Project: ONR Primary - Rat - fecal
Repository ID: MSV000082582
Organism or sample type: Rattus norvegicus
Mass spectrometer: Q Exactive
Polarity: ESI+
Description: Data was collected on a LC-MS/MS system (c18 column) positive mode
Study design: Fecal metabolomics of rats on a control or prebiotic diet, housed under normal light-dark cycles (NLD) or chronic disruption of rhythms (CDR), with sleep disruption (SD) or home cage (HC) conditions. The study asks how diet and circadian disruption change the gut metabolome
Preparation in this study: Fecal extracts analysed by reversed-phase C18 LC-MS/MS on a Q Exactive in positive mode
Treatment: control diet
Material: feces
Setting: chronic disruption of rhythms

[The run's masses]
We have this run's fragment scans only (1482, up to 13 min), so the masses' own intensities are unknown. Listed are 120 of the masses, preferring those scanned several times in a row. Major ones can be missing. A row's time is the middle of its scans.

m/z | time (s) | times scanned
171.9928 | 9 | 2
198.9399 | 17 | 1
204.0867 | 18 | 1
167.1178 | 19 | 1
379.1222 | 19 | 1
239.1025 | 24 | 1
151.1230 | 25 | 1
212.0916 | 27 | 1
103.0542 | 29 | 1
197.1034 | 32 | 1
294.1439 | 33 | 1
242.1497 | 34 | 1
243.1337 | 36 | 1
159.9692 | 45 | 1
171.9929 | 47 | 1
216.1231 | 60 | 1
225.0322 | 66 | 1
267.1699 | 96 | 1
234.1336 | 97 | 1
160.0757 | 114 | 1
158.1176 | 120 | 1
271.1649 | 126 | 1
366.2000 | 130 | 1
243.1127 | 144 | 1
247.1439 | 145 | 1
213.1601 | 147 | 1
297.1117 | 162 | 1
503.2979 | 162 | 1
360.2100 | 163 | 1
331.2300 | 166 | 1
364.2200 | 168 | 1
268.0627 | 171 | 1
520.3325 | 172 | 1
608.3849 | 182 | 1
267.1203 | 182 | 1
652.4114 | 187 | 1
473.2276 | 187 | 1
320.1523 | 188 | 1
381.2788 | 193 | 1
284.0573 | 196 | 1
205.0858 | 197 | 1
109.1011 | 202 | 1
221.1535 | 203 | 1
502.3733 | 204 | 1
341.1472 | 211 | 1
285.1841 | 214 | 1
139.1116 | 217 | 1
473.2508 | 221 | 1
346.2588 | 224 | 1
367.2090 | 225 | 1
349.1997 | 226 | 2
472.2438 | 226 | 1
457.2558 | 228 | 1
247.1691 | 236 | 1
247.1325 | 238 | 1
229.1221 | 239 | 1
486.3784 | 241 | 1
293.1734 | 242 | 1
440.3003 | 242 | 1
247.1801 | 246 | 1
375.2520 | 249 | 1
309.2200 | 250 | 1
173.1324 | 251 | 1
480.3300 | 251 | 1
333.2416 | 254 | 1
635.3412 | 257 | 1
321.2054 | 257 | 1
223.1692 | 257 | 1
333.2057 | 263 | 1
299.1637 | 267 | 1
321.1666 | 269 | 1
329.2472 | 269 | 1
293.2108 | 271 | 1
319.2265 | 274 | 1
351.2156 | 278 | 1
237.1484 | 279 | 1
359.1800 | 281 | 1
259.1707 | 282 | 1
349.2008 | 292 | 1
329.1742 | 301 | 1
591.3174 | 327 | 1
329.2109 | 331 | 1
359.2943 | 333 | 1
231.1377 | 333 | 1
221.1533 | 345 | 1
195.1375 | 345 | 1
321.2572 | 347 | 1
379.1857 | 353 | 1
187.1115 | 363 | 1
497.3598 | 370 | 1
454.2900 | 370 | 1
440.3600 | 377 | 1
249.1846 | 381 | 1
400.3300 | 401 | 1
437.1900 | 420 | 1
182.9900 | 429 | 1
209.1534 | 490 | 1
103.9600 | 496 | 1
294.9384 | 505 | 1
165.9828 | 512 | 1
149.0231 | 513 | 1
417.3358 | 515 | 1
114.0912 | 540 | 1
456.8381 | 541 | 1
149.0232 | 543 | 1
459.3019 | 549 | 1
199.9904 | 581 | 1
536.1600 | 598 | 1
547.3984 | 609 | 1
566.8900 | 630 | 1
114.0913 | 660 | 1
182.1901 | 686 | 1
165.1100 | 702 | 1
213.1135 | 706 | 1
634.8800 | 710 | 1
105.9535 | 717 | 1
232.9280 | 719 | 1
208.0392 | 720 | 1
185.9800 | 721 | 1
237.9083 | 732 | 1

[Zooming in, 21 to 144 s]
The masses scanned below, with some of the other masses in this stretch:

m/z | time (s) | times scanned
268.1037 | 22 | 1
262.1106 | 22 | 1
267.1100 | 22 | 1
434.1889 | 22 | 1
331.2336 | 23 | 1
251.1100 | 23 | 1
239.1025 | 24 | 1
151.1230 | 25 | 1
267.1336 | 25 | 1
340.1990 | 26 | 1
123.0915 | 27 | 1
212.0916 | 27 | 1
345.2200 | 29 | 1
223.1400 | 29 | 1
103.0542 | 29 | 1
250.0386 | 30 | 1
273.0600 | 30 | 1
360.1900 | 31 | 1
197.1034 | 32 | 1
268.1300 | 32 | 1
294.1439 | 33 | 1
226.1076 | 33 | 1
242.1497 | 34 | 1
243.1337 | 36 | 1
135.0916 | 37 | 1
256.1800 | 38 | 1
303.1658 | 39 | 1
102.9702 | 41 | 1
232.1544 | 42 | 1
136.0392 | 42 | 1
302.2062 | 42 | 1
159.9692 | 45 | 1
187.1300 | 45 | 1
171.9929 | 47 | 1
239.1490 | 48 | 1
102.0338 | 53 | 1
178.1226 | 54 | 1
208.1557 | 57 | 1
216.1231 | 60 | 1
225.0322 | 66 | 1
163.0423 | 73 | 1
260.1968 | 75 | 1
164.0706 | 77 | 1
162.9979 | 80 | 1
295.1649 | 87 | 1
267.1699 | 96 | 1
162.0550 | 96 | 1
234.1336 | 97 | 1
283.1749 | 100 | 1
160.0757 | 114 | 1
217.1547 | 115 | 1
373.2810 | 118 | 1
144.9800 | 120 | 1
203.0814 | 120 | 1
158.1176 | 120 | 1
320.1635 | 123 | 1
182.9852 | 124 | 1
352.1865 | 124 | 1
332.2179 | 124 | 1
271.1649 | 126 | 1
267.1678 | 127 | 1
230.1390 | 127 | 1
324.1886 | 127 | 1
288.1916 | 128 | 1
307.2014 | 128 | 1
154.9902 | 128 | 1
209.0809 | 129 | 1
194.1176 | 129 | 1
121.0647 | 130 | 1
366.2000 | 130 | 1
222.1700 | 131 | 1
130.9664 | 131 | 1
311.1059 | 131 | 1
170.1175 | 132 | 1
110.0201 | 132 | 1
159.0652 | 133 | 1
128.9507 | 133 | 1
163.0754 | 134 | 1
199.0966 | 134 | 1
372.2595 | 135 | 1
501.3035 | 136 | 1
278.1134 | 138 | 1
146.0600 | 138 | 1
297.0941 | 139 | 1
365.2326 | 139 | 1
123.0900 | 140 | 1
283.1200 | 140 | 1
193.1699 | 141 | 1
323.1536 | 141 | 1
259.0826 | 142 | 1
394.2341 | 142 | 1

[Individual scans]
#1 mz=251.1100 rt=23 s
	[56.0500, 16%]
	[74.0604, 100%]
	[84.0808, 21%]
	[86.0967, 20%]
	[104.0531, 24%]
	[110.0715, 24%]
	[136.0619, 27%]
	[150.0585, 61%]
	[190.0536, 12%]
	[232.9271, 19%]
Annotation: Low-mass fragments fit 110.0715 C5H8N3+, 86.0967 C5H12N+, 84.0808 C5H10N+, 74.0604 C3H8NO+. Commonly read as 110.0715 (histidine immonium), 86.0967 (leucine or isoleucine immonium), 84.0808 (lysine or pipecolate immonium), though other structures fit. Formula: undetermined. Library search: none.

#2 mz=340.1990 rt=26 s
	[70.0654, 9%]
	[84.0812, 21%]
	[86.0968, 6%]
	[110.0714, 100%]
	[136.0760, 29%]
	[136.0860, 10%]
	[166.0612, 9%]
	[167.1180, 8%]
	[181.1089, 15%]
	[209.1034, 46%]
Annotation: C15H26N5O4+; most likely C15H25N5O4 as [M+H]+. No structure assigned.
Assigned peaks:
  70.0654 C4H8N+
  84.0812 C5H10N+
  86.0968 C5H12N+
  110.0714 C5H8N3+
  136.0760 C8H10NO+
  136.0860 C7H10N3+
  166.0612 C7H8N3O2+
  167.1180 C9H15N2O+
  181.1089 C8H13N4O+
  209.1034 C9H13N4O2+
Candidates for C15H25N5O4 [M+H]+, with the chance of each:
  CCC(C)C(NC(=O)C(Cc1cnc[nH]1)NC(=O)C(C)N)C(=O)O: 9%
  CC(C)CC(NC(=O)C(Cc1cnc[nH]1)NC(=O)C(C)N)C(=O)O: 4%
  none of these: 87%

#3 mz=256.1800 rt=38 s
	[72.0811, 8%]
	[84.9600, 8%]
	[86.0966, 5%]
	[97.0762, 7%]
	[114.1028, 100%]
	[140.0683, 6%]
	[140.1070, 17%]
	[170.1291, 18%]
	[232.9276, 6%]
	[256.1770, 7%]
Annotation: Low-mass fragments fit 114.1028 C5H12N3+, 97.0762 C5H9N2+, 86.0966 C5H12N+, 72.0811 C4H10N+. Candidate ion formulas, none certain: C16H22N3+, score 0.27. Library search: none.

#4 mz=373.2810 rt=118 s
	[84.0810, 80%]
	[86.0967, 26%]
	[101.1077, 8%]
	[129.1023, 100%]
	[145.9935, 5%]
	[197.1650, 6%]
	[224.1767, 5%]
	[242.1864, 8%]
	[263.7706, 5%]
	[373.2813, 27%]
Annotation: [M+H]+ of C18H36N4O4; a weak lead is Leu-Lys-Leu, CC(C)CC(N)C(=O)NC(CCCCN)C(=O)NC(CC(C)C)C(=O)O or something close to it.
Assigned peaks:
  84.0810 C5H10N+
  86.0967 C5H12N+
  101.1077 C5H13N2+
  129.1023 C6H13N2O+
  197.1650 C11H21N2O+
  224.1767 C12H22N3O+
  242.1864 C12H24N3O2+
  373.2813 C18H37N4O4+ precursor

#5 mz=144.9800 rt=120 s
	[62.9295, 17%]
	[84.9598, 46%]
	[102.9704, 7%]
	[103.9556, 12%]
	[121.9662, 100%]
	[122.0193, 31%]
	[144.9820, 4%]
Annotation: Likely inorganic or metal-containing ion.

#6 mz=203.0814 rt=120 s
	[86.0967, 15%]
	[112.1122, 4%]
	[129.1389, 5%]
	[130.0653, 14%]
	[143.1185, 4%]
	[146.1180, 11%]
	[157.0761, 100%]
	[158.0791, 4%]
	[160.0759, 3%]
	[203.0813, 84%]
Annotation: C11H11N2O2+; most likely C11H10N2O2 as [M+H]+. No structure assigned.
Assigned peaks:
  130.0653 C9H8N+ loss of C2H3NO2
  157.0761 C10H9N2+ loss of CH2O2
  203.0813 C11H11N2O2+ precursor

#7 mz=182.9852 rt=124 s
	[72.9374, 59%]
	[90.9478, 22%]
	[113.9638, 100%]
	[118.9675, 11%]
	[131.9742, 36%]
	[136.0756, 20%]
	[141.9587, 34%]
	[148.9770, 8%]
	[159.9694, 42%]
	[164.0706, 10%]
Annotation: Likely inorganic or metal-containing ion.

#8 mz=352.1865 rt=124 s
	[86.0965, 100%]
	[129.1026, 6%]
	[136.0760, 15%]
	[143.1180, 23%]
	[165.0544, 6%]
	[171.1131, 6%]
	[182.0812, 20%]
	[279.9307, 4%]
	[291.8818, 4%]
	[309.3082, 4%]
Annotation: C17H26N3O5+; most likely C17H25N3O5 as [M+H]+. No structure assigned.
Assigned peaks:
  86.0965 C5H12N+
  129.1026 C6H13N2O+
  136.0760 C8H10NO+
  143.1180 C7H15N2O+
  165.0544 C9H9O3+
  171.1131 C8H15N2O2+
  182.0812 C9H12NO3+
Candidates for C17H25N3O5 [M+H]+, with the chance of each:
  Gly-Leu-Tyr, CC(C)CC(NC(=O)CN)C(=O)NC(Cc1ccc(O)cc1)C(=O)O: 7%
  Gly-Ile-Tyr, CCC(C)C(NC(=O)CN)C(=O)NC(Cc1ccc(O)cc1)C(=O)O: 6%
  Ile-Gly-Tyr, CCC(C)C(N)C(=O)NCC(=O)NC(Cc1ccc(O)cc1)C(=O)O: 6%
  Leu-Gly-Tyr, CC(C)CC(N)C(=O)NCC(=O)NC(Cc1ccc(O)cc1)C(=O)O: 5%
  none of these: 76%

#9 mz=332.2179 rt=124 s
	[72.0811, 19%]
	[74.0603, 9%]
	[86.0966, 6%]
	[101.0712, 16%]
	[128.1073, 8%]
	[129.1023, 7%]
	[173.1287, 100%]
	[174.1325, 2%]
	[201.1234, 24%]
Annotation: C15H30N3O5+; most likely C15H29N3O5 as [M+H]+. No structure assigned.
Assigned peaks:
  72.0811 C4H10N+
  74.0603 C3H8NO+
  86.0966 C5H12N+
  101.0712 C4H9N2O+
  128.1073 C7H14NO+
  129.1023 C6H13N2O+
  173.1287 C8H17N2O2+
  201.1234 C9H17N2O3+
Candidates for C15H29N3O5 [M+H]+, with the chance of each:
  Thr-Val-Leu, CC(C)CC(NC(=O)C(NC(=O)C(N)C(C)O)C(C)C)C(=O)O: 20%
  Thr-Val-Ile, CCC(C)C(NC(=O)C(NC(=O)C(N)C(C)O)C(C)C)C(=O)O: 14%
  none of these: 66%

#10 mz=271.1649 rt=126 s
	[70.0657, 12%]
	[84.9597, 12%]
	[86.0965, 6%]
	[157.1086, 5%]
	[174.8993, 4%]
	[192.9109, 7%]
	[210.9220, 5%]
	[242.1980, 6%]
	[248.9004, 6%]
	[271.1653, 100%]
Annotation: Ion formula probably C13H23N2O4+. This ion alone may not settle the call.

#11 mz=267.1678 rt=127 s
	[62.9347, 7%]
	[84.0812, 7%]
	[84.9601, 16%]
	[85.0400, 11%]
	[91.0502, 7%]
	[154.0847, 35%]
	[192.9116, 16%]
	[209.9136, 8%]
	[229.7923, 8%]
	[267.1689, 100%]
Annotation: Ion formula probably C12H24N2NaO3+.

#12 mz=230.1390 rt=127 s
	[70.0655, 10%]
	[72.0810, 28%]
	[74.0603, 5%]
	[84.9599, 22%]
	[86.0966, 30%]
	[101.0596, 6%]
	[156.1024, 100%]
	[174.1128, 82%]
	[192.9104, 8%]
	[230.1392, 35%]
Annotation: Ion formula probably C11H20NO4+. This spectrum alone may not be enough to confirm it.
Assigned peaks:
  70.0655 C4H8N+
  72.0810 C4H10N+
  74.0603 C3H8NO+
  86.0966 C5H12N+
  101.0596 C5H9O2+
  156.1024 C8H14NO2+ loss of C3H6O2
  174.1128 C8H16NO3+ loss of C3H4O
  230.1392 C11H20NO4+ precursor

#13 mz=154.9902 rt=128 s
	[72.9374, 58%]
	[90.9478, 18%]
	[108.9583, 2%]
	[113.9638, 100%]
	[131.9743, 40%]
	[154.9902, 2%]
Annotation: Likely inorganic or metal-containing ion.

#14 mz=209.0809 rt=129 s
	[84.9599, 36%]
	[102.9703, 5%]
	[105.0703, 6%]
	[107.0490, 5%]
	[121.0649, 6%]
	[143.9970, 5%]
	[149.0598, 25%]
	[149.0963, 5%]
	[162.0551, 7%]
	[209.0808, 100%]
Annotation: Ion formula probably C11H13O4+. A better scan would help confirm this.

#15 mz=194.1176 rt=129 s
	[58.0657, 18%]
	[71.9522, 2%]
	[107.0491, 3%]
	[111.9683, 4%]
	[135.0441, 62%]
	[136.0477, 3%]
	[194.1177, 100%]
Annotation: [M]+ of C11H16NO2; a weak lead is (4-carboxyphenyl)methyl-trimethylazanium, C[N+](C)(C)Cc1ccc(C(=O)O)cc1 or something close to it.
Assigned peaks:
  58.0657 C3H8N+
  107.0491 C7H7O+ loss of C4H9NO
  135.0441 C8H7O2+ loss of C3H9N
  194.1177 C11H16NO2+ precursor
Candidates for C11H16NO2 [M]+, with the chance of each:
  (4-carboxyphenyl)methyl-trimethylazanium, C[N+](C)(C)Cc1ccc(C(=O)O)cc1: 48%
  (3-carboxyphenyl)methyl-trimethylazanium, C[N+](C)(C)Cc1cccc(C(=O)O)c1: 6%
  none of these: 46%

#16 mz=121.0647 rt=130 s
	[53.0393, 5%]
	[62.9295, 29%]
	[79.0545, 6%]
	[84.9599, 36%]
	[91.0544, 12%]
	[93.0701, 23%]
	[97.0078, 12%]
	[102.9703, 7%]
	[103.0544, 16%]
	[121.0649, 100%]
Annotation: Composition C8H9O+; not identified further.

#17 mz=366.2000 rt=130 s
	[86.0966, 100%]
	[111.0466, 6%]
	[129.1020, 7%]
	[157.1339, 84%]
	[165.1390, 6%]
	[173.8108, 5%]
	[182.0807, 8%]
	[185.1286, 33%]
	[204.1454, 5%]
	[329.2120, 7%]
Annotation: Low-mass fragments fit 165.1390 C10H17N2+, 157.1339 C8H17N2O+, 129.1020 C6H13N2O+, 86.0966 C5H12N+. Commonly read as 86.0966 (leucine or isoleucine immonium), though other structures fit. Candidate ion formulas, none certain: C16H29N3NaO5+, score 0.08. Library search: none.

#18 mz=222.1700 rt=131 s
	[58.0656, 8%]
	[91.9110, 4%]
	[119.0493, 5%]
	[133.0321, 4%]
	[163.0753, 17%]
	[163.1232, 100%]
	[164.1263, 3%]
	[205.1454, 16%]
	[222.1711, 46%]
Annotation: C11H20N5+; most likely C11H19N5 as [M+H]+. No structure assigned.
Assigned peaks:
  58.0656 C3H8N+
  163.1232 C10H15N2+ loss of CH5N3
  205.1454 C11H17N4+ loss of NH3
  222.1711 C11H20N5+ precursor

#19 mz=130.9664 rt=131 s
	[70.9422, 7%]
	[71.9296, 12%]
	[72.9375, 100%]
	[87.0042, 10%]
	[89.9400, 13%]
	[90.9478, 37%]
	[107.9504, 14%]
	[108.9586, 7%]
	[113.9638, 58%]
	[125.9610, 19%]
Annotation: Likely inorganic or metal-containing ion.

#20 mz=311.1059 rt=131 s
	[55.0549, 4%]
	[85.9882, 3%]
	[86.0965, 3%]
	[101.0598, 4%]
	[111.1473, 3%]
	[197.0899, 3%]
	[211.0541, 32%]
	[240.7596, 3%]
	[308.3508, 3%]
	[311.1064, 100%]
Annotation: Low-mass fragments fit 101.0598 C5H9O2+, 86.0965 C5H12N+. Candidate ion formulas, none certain: C14H19N2O4S+, score 0.08. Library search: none.

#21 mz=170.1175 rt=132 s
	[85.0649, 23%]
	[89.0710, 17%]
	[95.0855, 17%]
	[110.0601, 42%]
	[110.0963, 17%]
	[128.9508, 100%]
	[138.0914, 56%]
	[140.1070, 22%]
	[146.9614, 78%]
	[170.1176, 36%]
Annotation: C9H16NO2+; most likely C9H15NO2 as [M+H]+. No structure assigned.

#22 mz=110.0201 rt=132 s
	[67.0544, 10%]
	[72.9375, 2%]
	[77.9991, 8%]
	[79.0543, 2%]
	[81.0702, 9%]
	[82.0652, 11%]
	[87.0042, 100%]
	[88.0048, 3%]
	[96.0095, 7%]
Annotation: Likely inorganic or metal-containing ion. A better scan would help confirm this.

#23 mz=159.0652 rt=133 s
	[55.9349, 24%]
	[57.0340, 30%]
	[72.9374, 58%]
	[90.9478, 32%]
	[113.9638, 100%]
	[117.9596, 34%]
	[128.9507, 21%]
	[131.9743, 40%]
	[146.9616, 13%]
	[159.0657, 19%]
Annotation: Ion formula probably C7H11O4+. This spectrum alone may not be enough to confirm it. Some main peaks are unassigned, so the spectrum may be mixed.

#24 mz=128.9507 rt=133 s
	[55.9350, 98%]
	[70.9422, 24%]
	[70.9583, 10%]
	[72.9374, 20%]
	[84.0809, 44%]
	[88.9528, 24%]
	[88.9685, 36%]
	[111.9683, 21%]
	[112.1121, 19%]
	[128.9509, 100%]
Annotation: Likely inorganic or metal-containing ion.

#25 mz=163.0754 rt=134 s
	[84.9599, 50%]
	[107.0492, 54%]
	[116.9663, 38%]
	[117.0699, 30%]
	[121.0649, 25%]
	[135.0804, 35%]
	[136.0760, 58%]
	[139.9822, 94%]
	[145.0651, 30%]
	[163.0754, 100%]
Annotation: Composition C10H11O2+; not identified further.

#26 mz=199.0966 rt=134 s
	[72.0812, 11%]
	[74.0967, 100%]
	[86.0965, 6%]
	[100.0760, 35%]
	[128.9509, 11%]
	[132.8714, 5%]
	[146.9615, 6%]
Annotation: Ion formula probably C10H15O4+. This spectrum alone may not be enough to confirm it. Some main peaks are unassigned, so the spectrum may be mixed.

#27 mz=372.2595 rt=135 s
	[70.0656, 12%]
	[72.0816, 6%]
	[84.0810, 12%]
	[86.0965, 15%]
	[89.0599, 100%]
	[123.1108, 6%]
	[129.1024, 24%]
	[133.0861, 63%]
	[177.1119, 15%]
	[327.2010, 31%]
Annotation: C16H38NO8+; most likely C16H34O8 as [M+NH4]+. No structure assigned.
Assigned peaks:
  89.0599 C4H9O2+
  133.0861 C6H13O3+
  177.1119 C8H17O4+
  327.2010 C14H31O8+ loss of C2H7N

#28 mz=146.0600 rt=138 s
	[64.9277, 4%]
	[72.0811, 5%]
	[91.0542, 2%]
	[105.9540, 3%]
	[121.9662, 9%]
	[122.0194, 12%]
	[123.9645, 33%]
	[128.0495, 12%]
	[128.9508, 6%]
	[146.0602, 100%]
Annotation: Composition C9H8NO+; not identified further.

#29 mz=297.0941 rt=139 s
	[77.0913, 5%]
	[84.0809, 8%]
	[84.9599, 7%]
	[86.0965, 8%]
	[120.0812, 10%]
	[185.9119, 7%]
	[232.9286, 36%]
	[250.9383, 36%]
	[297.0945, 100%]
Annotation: Likely inorganic or metal-containing ion.

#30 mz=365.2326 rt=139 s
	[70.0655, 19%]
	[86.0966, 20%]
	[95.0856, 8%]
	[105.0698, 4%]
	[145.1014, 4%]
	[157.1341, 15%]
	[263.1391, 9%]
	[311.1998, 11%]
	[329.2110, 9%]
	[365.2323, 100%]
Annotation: Precursor loses 2 H2O to 329.2110. Low-mass fragments fit 157.1341 C8H17N2O+, 145.1014 C11H13+, 105.0698 C8H9+, 95.0856 C7H11+, 86.0966 C5H12N+, 70.0655 C4H8N+. Commonly read as 86.0966 (leucine or isoleucine immonium), 70.0655 (proline immonium), though other structures fit. Formula: undetermined. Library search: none.

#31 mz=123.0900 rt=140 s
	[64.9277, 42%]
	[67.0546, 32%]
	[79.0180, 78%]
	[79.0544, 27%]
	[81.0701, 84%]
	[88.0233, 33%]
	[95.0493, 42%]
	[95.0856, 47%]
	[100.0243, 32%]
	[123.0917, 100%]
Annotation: Low-mass fragments fit 95.0856 C7H11+, 81.0701 C6H9+, 79.0544 C6H7+. Formula: undetermined. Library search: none.

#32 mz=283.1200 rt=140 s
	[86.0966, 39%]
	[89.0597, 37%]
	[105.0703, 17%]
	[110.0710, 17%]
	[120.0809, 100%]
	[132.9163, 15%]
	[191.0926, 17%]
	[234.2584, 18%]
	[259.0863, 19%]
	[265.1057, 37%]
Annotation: Low-mass fragments fit 120.0809 C8H10N+, 110.0710 C5H8N3+, 105.0703 C8H9+, 89.0597 C4H9O2+, 86.0966 C5H12N+. Commonly read as 120.0809 (phenylalanine immonium), 110.0710 (histidine immonium), 89.0597 (polyethylene glycol unit), though other structures fit. Formula: undetermined. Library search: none.

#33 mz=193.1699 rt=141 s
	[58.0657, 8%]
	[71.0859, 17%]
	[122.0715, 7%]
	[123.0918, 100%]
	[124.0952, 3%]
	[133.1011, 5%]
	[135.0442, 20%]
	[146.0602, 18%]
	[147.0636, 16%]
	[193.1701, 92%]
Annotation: Ion formula probably C12H21N2+.
Assigned peaks:
  58.0657 C3H8N+
  71.0859 C5H11+
  123.0918 C7H11N2+ loss of C5H10
  133.1011 C10H13+ loss of C2H8N2
  193.1701 C12H21N2+ precursor

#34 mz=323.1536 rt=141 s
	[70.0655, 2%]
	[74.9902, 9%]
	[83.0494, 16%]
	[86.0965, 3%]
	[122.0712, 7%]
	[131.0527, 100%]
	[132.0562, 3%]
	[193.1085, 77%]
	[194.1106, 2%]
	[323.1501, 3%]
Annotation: Candidate ion formulas, none certain: C15H23N4O2S+, score 0.79. If right, neutral C15H22N4O2S, [M+H]+. Assuming C15H23N4O2S+: peaks explained: 193.1085 C9H13N4O+, 131.0527 C6H11OS+, 122.0712 C6H8N3+, 83.0494 C5H7O+, 74.9902 C2H3OS+. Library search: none.

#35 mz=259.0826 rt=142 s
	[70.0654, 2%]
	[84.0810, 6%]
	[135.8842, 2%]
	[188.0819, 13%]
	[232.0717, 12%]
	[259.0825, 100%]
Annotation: C12H11N4O3+; most likely C12H10N4O3 as [M+H]+. No structure assigned.
Assigned peaks:
  188.0819 C10H10N3O+ loss of C2HNO2
  232.0717 C11H10N3O3+ loss of HCN
  259.0825 C12H11N4O3+ precursor
Candidates for C12H10N4O3 [M+H]+, with the chance of each:
  8-methoxy-7-methyl-1H-benzo[g]pteridine-2,4-dione, COc1cc2nc3[nH]c(=O)[nH]c(=O)c3nc2cc1C: 11%
  10-hydroxy-7,8-dimethylbenzo[g]pteridine-2,4-dione, Cc1cc2nc3c(=O)[nH]c(=O)nc-3n(O)c2cc1C: 5%
  7,10-dimethyl-1H-benzo[g]pteridine-2,4,8-trione, Cc1cc2nc3c(=O)[nH]c(=O)[nH]c3n(C)c-2cc1=O: 4%
  Cc1cc2[nH]c3nc(=O)[nH]c(=O)c-3nc2c(O)c1C (in silico): 3%
  none of these: 77%

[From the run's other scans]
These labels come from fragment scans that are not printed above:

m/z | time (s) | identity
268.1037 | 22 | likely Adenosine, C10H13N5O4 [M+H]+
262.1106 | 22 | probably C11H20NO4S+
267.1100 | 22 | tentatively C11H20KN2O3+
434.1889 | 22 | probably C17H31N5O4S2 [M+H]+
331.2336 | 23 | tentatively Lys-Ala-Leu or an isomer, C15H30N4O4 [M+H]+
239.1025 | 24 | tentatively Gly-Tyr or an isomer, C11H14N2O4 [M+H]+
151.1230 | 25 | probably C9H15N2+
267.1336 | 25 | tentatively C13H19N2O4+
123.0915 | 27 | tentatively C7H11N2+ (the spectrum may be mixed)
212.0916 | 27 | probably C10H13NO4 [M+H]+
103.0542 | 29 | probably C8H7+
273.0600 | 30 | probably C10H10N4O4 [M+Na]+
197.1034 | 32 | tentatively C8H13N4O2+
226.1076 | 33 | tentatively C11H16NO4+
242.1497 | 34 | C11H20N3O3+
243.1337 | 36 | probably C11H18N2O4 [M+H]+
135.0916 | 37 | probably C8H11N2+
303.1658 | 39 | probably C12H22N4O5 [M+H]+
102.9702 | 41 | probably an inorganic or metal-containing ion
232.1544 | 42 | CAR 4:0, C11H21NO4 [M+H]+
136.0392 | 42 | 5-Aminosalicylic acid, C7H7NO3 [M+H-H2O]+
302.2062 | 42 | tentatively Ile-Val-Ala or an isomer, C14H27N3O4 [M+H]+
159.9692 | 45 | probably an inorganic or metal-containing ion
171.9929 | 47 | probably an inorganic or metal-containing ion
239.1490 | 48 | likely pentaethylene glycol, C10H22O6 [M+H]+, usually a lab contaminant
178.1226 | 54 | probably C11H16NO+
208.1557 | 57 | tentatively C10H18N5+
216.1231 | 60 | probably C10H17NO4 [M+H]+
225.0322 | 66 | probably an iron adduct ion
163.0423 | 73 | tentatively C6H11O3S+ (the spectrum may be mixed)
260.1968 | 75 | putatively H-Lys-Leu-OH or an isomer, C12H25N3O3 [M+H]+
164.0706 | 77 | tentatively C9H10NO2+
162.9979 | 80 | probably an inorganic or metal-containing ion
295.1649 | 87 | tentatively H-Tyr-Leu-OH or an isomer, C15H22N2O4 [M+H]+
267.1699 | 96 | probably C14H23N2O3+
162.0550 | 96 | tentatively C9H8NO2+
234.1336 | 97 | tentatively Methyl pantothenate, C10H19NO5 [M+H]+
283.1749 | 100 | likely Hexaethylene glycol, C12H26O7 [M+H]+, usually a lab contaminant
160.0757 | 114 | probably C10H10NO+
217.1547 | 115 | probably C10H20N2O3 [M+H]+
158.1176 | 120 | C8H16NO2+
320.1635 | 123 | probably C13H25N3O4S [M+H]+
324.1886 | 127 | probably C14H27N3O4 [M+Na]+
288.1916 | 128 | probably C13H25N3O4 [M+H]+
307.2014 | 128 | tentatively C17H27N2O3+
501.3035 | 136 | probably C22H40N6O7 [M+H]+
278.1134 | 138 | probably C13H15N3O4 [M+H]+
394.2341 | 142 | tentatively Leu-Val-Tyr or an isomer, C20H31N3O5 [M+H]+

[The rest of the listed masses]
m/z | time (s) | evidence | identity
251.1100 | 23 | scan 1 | unlabelled
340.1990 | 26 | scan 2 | probably C15H25N5O4 [M+H]+
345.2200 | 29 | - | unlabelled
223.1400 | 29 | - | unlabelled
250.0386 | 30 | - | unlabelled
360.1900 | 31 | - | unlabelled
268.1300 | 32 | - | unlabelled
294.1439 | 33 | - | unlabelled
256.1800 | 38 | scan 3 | unlabelled
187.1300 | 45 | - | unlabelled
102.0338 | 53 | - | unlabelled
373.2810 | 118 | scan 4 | tentatively Leu-Lys-Leu or an isomer, C18H36N4O4 [M+H]+
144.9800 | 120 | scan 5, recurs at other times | probably an inorganic or metal-containing ion (perhaps background, or a peak's tail)
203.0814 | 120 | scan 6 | probably C11H10N2O2 [M+H]+
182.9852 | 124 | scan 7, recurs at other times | probably an inorganic or metal-containing ion (perhaps background, or a peak's tail)
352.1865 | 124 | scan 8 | probably C17H25N3O5 [M+H]+
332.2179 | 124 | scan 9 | probably C15H29N3O5 [M+H]+
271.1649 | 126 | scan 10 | tentatively C13H23N2O4+
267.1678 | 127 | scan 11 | tentatively C12H24N2NaO3+
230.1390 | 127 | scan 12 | tentatively C11H20NO4+
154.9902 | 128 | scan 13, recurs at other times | probably an inorganic or metal-containing ion (perhaps background, or a peak's tail)
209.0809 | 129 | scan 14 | tentatively C11H13O4+
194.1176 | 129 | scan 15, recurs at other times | tentatively (4-carboxyphenyl)methyl-trimethylazanium or an isomer, C11H16NO2 [M]+, usually a lab contaminant (perhaps background, or a peak's tail)
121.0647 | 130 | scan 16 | probably C8H9O+
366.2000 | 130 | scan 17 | unlabelled
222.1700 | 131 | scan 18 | probably C11H19N5 [M+H]+
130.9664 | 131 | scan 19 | probably an inorganic or metal-containing ion
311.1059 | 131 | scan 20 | unlabelled
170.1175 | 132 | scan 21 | probably C9H15NO2 [M+H]+
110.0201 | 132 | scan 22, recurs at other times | probably an inorganic or metal-containing ion (perhaps background, or a peak's tail)
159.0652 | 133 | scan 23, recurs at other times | tentatively C7H11O4+ (the spectrum may be mixed) (perhaps background, or a peak's tail)
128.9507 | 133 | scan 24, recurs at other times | probably an inorganic or metal-containing ion (perhaps background, or a peak's tail)
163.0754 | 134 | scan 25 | probably C10H11O2+
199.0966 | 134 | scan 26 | tentatively C10H15O4+ (the spectrum may be mixed)
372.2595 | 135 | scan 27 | probably C16H34O8 [M+NH4]+
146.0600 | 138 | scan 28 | probably C9H8NO+
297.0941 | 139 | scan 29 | probably an inorganic or metal-containing ion
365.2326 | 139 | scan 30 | unlabelled
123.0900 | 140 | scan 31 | unlabelled
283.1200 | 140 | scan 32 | unlabelled
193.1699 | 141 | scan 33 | tentatively C12H21N2+
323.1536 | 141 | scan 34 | unlabelled
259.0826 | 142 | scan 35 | probably C12H10N4O3 [M+H]+